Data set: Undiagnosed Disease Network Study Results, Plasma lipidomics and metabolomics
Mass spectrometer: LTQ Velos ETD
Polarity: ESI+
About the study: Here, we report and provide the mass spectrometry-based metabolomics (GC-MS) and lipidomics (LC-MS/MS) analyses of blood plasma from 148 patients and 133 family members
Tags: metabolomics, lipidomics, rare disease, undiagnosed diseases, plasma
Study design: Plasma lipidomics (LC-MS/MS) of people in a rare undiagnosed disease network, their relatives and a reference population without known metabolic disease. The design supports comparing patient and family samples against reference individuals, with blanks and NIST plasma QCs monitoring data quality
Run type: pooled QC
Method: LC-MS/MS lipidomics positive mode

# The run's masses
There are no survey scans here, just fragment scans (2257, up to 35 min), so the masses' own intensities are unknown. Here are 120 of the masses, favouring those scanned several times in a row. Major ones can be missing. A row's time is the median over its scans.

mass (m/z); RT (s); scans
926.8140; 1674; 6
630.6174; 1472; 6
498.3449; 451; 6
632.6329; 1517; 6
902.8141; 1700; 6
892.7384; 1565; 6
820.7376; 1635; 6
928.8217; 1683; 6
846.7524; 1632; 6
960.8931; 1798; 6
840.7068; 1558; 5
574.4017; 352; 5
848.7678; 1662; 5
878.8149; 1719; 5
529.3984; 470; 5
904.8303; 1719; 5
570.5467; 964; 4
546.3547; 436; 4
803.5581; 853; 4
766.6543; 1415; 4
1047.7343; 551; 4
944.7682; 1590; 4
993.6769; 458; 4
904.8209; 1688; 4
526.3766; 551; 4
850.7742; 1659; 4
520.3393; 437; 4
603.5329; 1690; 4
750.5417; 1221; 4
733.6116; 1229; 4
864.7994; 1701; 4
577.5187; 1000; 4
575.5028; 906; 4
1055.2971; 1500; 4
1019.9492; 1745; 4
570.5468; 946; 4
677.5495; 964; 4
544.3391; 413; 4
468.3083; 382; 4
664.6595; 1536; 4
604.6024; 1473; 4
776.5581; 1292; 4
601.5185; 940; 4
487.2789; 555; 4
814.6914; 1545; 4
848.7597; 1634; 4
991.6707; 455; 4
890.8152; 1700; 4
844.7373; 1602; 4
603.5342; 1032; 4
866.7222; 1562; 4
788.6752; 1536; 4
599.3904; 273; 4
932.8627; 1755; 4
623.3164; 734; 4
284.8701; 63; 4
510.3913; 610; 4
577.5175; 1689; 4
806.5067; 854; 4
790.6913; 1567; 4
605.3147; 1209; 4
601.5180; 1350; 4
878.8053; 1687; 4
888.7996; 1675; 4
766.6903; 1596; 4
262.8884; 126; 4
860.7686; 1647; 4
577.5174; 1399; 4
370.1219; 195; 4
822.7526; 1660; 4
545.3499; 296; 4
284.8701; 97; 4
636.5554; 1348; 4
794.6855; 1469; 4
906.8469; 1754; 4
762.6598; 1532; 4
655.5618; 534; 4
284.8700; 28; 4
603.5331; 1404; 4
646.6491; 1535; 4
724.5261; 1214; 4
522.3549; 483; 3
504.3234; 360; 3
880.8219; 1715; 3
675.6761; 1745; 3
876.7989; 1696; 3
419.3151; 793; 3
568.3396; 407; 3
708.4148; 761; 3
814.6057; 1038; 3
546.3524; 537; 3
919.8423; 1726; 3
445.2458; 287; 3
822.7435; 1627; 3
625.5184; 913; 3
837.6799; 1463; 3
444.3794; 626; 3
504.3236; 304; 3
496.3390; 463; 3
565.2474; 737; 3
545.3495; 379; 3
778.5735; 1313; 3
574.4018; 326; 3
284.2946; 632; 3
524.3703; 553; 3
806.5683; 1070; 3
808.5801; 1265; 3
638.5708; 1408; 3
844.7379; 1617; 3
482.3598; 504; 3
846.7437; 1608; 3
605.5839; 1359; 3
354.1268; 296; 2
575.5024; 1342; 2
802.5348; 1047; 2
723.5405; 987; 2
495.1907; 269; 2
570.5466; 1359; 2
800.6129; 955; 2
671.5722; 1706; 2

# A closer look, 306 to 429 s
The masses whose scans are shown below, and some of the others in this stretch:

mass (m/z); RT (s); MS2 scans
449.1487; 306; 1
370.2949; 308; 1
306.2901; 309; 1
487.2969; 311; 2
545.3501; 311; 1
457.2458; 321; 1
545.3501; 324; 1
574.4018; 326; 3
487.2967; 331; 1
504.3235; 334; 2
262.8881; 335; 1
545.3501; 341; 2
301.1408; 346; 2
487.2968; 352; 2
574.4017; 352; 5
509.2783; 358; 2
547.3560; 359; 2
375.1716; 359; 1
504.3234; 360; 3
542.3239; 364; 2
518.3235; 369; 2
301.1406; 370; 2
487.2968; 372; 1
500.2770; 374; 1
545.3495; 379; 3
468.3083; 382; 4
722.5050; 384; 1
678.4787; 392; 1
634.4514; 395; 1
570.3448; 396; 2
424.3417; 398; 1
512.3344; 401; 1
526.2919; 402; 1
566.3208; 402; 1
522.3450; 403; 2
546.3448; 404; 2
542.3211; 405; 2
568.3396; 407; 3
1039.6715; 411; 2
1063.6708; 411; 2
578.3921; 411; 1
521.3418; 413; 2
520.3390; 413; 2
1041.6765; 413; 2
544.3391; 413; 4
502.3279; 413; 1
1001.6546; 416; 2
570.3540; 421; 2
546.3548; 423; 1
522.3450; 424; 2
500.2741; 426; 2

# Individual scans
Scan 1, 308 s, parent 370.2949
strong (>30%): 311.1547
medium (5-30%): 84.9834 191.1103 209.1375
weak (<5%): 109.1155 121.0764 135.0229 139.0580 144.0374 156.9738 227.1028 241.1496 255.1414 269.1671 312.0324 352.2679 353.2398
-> Ion formula C21H40NO4+; adduct and structure open. This scan alone may not settle the call. Some main peaks are unassigned, so the spectrum may be mixed.

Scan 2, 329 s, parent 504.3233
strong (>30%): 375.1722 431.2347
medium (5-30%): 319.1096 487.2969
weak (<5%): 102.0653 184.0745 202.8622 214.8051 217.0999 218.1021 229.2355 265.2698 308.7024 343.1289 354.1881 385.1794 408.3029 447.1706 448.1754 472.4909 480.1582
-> Ion formula probably C29H47NO4P+.
Possible structures for C29H43O4P [M+NH4]+ (probability):
  CC(C)(C)c1cc2c(c(C(C)(C)C)c1)OP(=O)(O)Oc1c(cc(C(C)(C)C)cc1C(C)(C)C)C2 (0.47)
  other (0.53)
Fragment ions:
  319.1096: C17H20O4P+
  375.1722: C21H28O4P+
  431.2347: C25H36O4P+ (C4H11N lost)
  487.2969: C29H44O4P+ (NH3 lost)

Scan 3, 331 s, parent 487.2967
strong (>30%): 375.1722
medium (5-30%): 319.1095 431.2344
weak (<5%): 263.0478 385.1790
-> [M+H]+ of C29H43O4P; best candidate, uncertain: CC(C)(C)c1cc2c(c(C(C)(C)C)c1)OP(=O)(O)Oc1c(cc(C(C)(C)C)cc1C(C)(C)C)C2. Likely class: Organic phosphoric acids and derivatives.
Possible structures for C29H43O4P [M+H]+ (probability):
  CC(C)(C)c1cc2c(c(C(C)(C)C)c1)OP(=O)(O)Oc1c(cc(C(C)(C)C)cc1C(C)(C)C)C2 (0.53)
  CC(C)(C)c1ccc2c(C(C)(C)C)c1Cc1c(C(C)(C)C)ccc(c1C(C)(C)C)OP(=O)(O)O2 (0.04)
  COP1(=O)Oc2c(cc(C(C)(C)C)cc2C(C)(C)C)-c2cc(C(C)(C)C)cc(C(C)(C)C)c2O1 (0.04)
  CC(C)(C)c1cc2c(c(C(C)(C)C)c1)Cc1c(cc(C(C)(C)C)cc1C(C)(C)C)OP(=O)(O)O2 (0.04)
  other (0.35)
Fragment ions:
  319.1095: C17H20O4P+
  375.1722: C21H28O4P+
  431.2344: C25H36O4P+ (C4H8 lost)

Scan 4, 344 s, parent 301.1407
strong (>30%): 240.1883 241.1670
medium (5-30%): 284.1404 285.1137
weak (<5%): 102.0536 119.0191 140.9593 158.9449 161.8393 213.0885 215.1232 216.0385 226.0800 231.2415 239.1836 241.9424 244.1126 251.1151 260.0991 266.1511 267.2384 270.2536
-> Ion formula probably C16H22NaO4+. This scan alone may not settle the call. Some main peaks are unassigned, so the spectrum may be mixed.

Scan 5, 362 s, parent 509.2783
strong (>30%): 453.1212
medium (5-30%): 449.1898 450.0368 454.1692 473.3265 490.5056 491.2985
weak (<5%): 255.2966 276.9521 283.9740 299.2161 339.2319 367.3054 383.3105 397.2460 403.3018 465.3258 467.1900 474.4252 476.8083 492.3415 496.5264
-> Ion formula C29H43NaO4P+; adduct and structure open. This ion alone may not settle the call. Some main peaks are unassigned, so the spectrum may be mixed.

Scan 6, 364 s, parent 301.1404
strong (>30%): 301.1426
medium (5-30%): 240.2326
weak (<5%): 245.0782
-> Ion formula probably C16H22NaO4+. This scan alone may not settle the call.

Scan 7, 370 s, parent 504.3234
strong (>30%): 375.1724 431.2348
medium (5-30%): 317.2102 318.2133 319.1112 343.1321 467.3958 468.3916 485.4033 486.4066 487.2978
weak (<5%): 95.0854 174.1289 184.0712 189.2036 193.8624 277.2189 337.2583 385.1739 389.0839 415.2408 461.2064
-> Ion formula probably C29H47NO4P+. This scan alone may not settle the call.
Possible structures for C29H43O4P [M+NH4]+ (probability):
  CC(C)(C)c1cc2c(c(C(C)(C)C)c1)OP(=O)(O)Oc1c(cc(C(C)(C)C)cc1C(C)(C)C)C2 (0.32)
  other (0.68)
Fragment ions:
  375.1724: C21H28O4P+
  431.2348: C25H36O4P+ (C4H11N lost)
  487.2978: C29H44O4P+ (NH3 lost)

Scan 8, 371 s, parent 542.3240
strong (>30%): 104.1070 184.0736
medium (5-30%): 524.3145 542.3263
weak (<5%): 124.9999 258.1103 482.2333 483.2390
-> Fragments are those of a lysophosphatidylcholine. Mass fits LPC 20:5, C28H48NO7P, as [M+H]+. The chain is known only by its carbons and double bonds.
Fragment ions:
  104.1070: C5H14NO+
  184.0736: C5H15NO4P+
  524.3145: C28H47NO6P+ (H2O lost)
  542.3263: C28H49NO7P+ (precursor)

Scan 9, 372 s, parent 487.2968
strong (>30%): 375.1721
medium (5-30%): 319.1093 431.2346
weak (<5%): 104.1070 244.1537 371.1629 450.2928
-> [M+H]+ of C29H43O4P; best candidate, uncertain: CC(C)(C)c1cc2c(c(C(C)(C)C)c1)OP(=O)(O)Oc1c(cc(C(C)(C)C)cc1C(C)(C)C)C2. Likely class: Organic phosphoric acids and derivatives.
Possible structures for C29H43O4P [M+H]+ (probability):
  CC(C)(C)c1cc2c(c(C(C)(C)C)c1)OP(=O)(O)Oc1c(cc(C(C)(C)C)cc1C(C)(C)C)C2 (0.52)
  CC(C)(C)c1ccc2c(C(C)(C)C)c1Cc1c(C(C)(C)C)ccc(c1C(C)(C)C)OP(=O)(O)O2 (0.04)
  COP1(=O)Oc2c(cc(C(C)(C)C)cc2C(C)(C)C)-c2cc(C(C)(C)C)cc(C(C)(C)C)c2O1 (0.04)
  CC(C)(C)c1cc2c(c(C(C)(C)C)c1)Cc1c(cc(C(C)(C)C)cc1C(C)(C)C)OP(=O)(O)O2 (0.04)
  other (0.36)
Fragment ions:
  319.1093: C17H20O4P+
  375.1721: C21H28O4P+
  431.2346: C25H36O4P+ (C4H8 lost)

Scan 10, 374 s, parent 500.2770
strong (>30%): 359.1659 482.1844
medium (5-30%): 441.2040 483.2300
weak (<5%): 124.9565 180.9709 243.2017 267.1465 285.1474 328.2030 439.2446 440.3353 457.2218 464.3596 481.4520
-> Ion formula C25H43NO7P+; adduct and structure open. This scan alone may not settle the call. Some main peaks are unassigned, so the spectrum may be mixed.

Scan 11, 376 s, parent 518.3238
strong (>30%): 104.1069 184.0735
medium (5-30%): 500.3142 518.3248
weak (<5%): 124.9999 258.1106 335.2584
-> Level 3: LPC 18:3 | C26H48NO7P | [M+H]+.
Fragment ions:
  104.1069: C5H14NO+
  184.0735: C5H15NO4P+
  500.3142: C26H47NO6P+ (H2O lost)
  518.3248: C26H49NO7P+ (precursor)

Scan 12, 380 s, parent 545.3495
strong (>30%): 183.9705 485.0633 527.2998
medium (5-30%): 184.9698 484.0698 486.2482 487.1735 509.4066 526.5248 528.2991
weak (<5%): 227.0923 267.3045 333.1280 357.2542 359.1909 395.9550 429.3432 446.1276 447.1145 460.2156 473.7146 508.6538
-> Ion formula probably C31H50N2O4P+. This ion alone may not settle the call. Some main peaks are unassigned, so the spectrum may be mixed.

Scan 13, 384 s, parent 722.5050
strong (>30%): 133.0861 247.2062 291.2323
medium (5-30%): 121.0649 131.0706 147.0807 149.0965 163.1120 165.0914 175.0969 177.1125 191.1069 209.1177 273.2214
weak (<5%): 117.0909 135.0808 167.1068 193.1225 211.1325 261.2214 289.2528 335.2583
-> Tentatively CCCCCCCCCc1ccc(OCCOCCOCCOCCOCCOCCOCCOCCOCCOCCOCCO)cc1 or a related isomer (C37H68O12, [M+NH4]+). Likely class: Phenol ethers.
Possible structures for C37H68O12 [M+NH4]+ (probability):
  CCCCCCCCCc1ccc(OCCOCCOCCOCCOCCOCCOCCOCCOCCOCCOCCO)cc1 (0.39)
  CCCCCCC(C)(C)c1ccc(OCCOCCOCCOCCOCCOCCOCCOCCOCCOCCOCCO)cc1 (0.05)
  CCC(C)CCC(CC)c1ccc(OCCOCCOCCOCCOCCOCCOCCOCCOCCOCCOCCO)cc1 (0.05)
  CCCCCC(C)(CC)c1ccc(OCCOCCOCCOCCOCCOCCOCCOCCOCCOCCOCCO)cc1 (0.04)
  other (0.47)
Fragment ions:
  121.0649: C8H9O+
  131.0706: C6H11O3+
  133.0861: C6H13O3+
  147.0807: C10H11O+
  149.0965: C10H13O+
  163.1120: C11H15O+
  165.0914: C10H13O2+
  175.0969: C8H15O4+
  177.1125: C8H17O4+
  191.1069: C12H15O2+
  193.1225: C12H17O2+
  209.1177: C12H17O3+
  247.2062: C17H27O+
  273.2214: C19H29O+
  289.2528: C20H33O+
  291.2323: C19H31O2+
  335.2583: C21H35O3+

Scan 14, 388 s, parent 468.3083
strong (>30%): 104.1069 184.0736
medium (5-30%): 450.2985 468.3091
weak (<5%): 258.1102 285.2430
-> Level 3: LPC 14:0 | C22H46NO7P | [M+H]+. Branching and the place of the chain on the backbone are not determined.
Fragment ions:
  104.1069: C5H14NO+
  184.0736: C5H15NO4P+
  450.2985: C22H45NO6P+ (H2O lost)
  468.3091: C22H47NO7P+ (precursor)

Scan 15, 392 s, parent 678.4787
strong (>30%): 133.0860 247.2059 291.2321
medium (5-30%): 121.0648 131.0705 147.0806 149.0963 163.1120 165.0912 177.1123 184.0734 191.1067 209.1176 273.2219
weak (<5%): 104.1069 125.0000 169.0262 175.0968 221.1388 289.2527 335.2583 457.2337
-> Tentatively CCCCCCCCCc1ccc(OCCOCCOCCOCCOCCOCCOCCOCCOCCOCCO)cc1 or a related isomer (C35H64O11, [M+NH4]+). Likely class: Phenol ethers.
Possible structures for C35H64O11 [M+NH4]+ (probability):
  CCCCCCCCCc1ccc(OCCOCCOCCOCCOCCOCCOCCOCCOCCOCCO)cc1 (0.34)
  CC(C)CC(C)CC(C)c1ccc(OCCOCCOCCOCCOCCOCCOCCOCCOCCOCCO)cc1 (0.06)
  CCC(C)CCC(CC)c1ccc(OCCOCCOCCOCCOCCOCCOCCOCCOCCOCCO)cc1 (0.06)
  CCCCCCC(C)(C)c1ccc(OCCOCCOCCOCCOCCOCCOCCOCCOCCOCCO)cc1 (0.04)
  CC(C)CCCCCCc1ccc(OCCOCCOCCOCCOCCOCCOCCOCCOCCOCCO)cc1 (0.03)
  other (0.47)
Fragment ions:
  121.0648: C8H9O+
  131.0705: C6H11O3+
  133.0860: C6H13O3+
  147.0806: C10H11O+
  149.0963: C10H13O+
  163.1120: C11H15O+
  165.0912: C10H13O2+
  175.0968: C8H15O4+
  177.1123: C8H17O4+
  191.1067: C12H15O2+
  209.1176: C12H17O3+
  247.2059: C17H27O+
  273.2219: C19H29O+
  289.2527: C20H33O+
  291.2321: C19H31O2+
  335.2583: C21H35O3+

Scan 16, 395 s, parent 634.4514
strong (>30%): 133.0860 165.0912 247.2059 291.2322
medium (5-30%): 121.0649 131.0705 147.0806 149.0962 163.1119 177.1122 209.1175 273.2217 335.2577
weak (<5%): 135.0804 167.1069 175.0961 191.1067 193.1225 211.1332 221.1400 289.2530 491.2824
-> [M+NH4]+ of C33H60O10; best candidate, uncertain: Nonoxynol-9, CCCCCCCCCc1ccc(OCCOCCOCCOCCOCCOCCOCCOCCOCCO)cc1. Likely class: Phenol ethers.
Possible structures for C33H60O10 [M+NH4]+ (probability):
  Nonoxynol-9, CCCCCCCCCc1ccc(OCCOCCOCCOCCOCCOCCOCCOCCOCCO)cc1 (0.52)
  CCC(C)CCC(CC)c1ccc(OCCOCCOCCOCCOCCOCCOCCOCCOCCO)cc1 (0.07)
  CCC(C)CC(C)(CC)c1ccc(OCCOCCOCCOCCOCCOCCOCCOCCOCCO)cc1 (0.06)
  CCCCCCC(C)(C)c1ccc(OCCOCCOCCOCCOCCOCCOCCOCCOCCO)cc1 (0.05)
  other (0.30)
Fragment ions:
  121.0649: C8H9O+
  131.0705: C6H11O3+
  133.0860: C6H13O3+
  147.0806: C10H11O+
  149.0962: C10H13O+
  163.1119: C11H15O+
  165.0912: C10H13O2+
  177.1122: C8H17O4+
  191.1067: C12H15O2+
  209.1175: C12H17O3+
  247.2059: C17H27O+
  273.2217: C19H29O+
  291.2322: C19H31O2+
  335.2577: C21H35O3+

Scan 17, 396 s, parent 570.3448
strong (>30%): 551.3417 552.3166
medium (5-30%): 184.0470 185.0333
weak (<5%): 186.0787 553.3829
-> Ion formula probably C30H51NO7P+. What was isolated is the M+2 isotope of that ion.

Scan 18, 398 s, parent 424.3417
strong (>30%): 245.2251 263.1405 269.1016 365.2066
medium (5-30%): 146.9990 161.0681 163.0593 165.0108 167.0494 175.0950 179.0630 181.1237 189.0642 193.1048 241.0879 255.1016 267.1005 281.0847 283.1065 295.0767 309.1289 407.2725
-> Ion formula probably C25H46NO4+. This scan alone may not settle the call. Some main peaks are unassigned, so the spectrum may be mixed.

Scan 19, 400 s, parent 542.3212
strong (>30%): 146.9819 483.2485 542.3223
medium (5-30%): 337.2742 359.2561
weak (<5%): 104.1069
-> Likely formula C26H50NO7P ([M+Na]+, ion C26H50NNaO7P+). Likely class: Glycerophospholipids.
Fragment ions:
  146.9819: C2H5NaO4P+
  337.2742: C21H37O3+
  359.2561: C21H36NaO3+
  483.2485: C23H41NaO7P+ (C3H9N lost)
  542.3223: C26H50NNaO7P+ (precursor)

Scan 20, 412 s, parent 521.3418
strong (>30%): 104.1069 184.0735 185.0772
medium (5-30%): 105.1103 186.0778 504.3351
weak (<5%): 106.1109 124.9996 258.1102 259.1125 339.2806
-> Likely the lipid LPC 18:2 (C26H50NO7P, [M+H]+). What was isolated is the M+1 isotope of that ion.

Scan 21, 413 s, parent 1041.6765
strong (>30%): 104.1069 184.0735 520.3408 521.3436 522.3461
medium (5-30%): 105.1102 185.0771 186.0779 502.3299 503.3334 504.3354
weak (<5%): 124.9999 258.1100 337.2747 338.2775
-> Ion formula probably C52H101N2O14P2+. What was isolated is the M+2 isotope of that ion.

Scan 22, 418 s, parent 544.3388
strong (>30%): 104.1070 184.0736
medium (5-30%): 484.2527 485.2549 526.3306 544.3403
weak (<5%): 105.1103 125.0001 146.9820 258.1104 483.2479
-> Likely the lipid LPC 20:4 (C28H50NO7P, [M+H]+).
Fragment ions:
  104.1070: C5H14NO+
  184.0736: C5H15NO4P+
  526.3306: C28H49NO6P+ (H2O lost)
  544.3403: C28H51NO7P+ (precursor)

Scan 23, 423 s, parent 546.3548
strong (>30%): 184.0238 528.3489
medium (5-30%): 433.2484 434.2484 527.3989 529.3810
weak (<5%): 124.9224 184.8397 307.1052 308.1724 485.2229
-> Ion formula probably C28H53NO7P+. This scan alone may not settle the call.

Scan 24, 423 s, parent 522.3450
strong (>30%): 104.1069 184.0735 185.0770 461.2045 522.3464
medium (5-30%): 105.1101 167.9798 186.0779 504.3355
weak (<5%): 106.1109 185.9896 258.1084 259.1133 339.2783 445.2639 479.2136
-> Ion formula probably C26H51NO7P+. What was isolated is the M+2 isotope of that ion.

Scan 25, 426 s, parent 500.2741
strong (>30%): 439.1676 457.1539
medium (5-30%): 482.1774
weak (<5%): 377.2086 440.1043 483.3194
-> Ion formula C23H44NNaO7P+; adduct and structure open. This scan alone may not settle the call. Some main peaks are unassigned, so the spectrum may be mixed.

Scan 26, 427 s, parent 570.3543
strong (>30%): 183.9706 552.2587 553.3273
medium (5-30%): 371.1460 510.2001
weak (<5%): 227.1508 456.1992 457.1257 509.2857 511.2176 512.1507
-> Ion formula probably C30H53NO7P+. This scan alone may not settle the call. Some main peaks are unassigned, so the spectrum may be mixed.

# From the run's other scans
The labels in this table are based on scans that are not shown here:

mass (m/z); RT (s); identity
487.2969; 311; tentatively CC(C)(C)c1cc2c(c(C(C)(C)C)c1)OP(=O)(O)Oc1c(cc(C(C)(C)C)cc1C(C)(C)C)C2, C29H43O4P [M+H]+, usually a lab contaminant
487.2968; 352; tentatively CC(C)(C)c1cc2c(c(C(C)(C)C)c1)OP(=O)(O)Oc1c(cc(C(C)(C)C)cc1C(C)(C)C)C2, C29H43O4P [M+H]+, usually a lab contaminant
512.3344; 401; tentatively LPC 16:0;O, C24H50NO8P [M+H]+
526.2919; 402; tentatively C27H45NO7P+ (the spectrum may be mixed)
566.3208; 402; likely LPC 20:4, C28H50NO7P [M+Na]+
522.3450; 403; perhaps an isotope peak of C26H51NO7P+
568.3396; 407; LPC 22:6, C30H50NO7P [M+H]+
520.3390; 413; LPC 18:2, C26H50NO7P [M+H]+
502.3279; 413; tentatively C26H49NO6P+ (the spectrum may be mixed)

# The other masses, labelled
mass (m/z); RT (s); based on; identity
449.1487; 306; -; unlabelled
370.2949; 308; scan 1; probably C21H40NO4+ (the spectrum may be mixed)
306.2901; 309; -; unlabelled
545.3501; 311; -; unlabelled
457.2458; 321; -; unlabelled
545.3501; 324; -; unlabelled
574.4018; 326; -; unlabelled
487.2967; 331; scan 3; tentatively CC(C)(C)c1cc2c(c(C(C)(C)C)c1)OP(=O)(O)Oc1c(cc(C(C)(C)C)cc1C(C)(C)C)C2, C29H43O4P [M+H]+, usually a lab contaminant
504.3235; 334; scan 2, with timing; probably [M+NH4]+ of the molecule that gives 487.2967 (C29H43O4P), usually a lab contaminant
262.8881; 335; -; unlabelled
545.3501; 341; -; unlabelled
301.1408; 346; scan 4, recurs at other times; tentatively C16H22NaO4+ (the spectrum may be mixed) (perhaps background, or a peak's tail)
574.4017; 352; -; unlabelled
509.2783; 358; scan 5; probably C29H43NaO4P+ (the spectrum may be mixed)
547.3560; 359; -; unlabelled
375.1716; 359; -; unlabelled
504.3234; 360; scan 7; tentatively C29H47NO4P+
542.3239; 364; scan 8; LPC 20:5, C28H48NO7P [M+H]+
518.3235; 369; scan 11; LPC 18:3, C26H48NO7P [M+H]+
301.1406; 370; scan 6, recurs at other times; tentatively C16H22NaO4+ (perhaps background, or a peak's tail)
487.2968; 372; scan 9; tentatively CC(C)(C)c1cc2c(c(C(C)(C)C)c1)OP(=O)(O)Oc1c(cc(C(C)(C)C)cc1C(C)(C)C)C2, C29H43O4P [M+H]+, usually a lab contaminant
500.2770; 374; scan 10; probably C25H43NO7P+ (the spectrum may be mixed)
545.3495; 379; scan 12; tentatively C31H50N2O4P+ (the spectrum may be mixed)
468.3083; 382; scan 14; LPC 14:0, C22H46NO7P [M+H]+
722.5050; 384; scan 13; tentatively CCCCCCCCCc1ccc(OCCOCCOCCOCCOCCOCCOCCOCCOCCOCCOCCO)cc1 or an isomer, C37H68O12 [M+NH4]+, usually a lab contaminant
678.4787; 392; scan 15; tentatively CCCCCCCCCc1ccc(OCCOCCOCCOCCOCCOCCOCCOCCOCCOCCO)cc1 or an isomer, C35H64O11 [M+NH4]+, usually a lab contaminant
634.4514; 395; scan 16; tentatively Nonoxynol-9, C33H60O10 [M+NH4]+, usually a lab contaminant
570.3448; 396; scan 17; perhaps an isotope peak of C30H51NO7P+
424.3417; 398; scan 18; tentatively C25H46NO4+ (the spectrum may be mixed)
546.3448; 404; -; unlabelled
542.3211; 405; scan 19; probably C26H50NO7P [M+Na]+
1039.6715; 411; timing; probably [2M+H]+ of the molecule that gives 520.3390 (LPC 18:2)
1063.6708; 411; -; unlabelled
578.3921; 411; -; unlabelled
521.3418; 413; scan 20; perhaps an isotope peak of C26H51NO7P+
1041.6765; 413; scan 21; perhaps an isotope peak of C52H101N2O14P2+
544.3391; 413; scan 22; likely LPC 20:4, C28H50NO7P [M+H]+
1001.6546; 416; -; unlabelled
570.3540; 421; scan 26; tentatively C30H53NO7P+ (the spectrum may be mixed)
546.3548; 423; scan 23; tentatively C28H53NO7P+
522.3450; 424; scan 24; perhaps an isotope peak of C26H51NO7P+
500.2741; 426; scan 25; probably C23H44NNaO7P+ (the spectrum may be mixed)

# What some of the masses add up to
- At 331 s, 2 masses probably come from one molecule, tentatively CC(C)(C)c1cc2c(c(C(C)(C)C)c1)OP(=O)(O)Oc1c(cc(C(C)(C)C)cc1C(C)(C)C)C2 (C29H43O4P), usually a lab contaminant: 487.2967 [M+H]+ and 504.3235 [M+NH4]+.
- At 413 s, 2 masses probably come from one molecule, LPC 18:2 (C26H50NO7P): 520.3390 [M+H]+ and 1039.6715 [2M+H]+.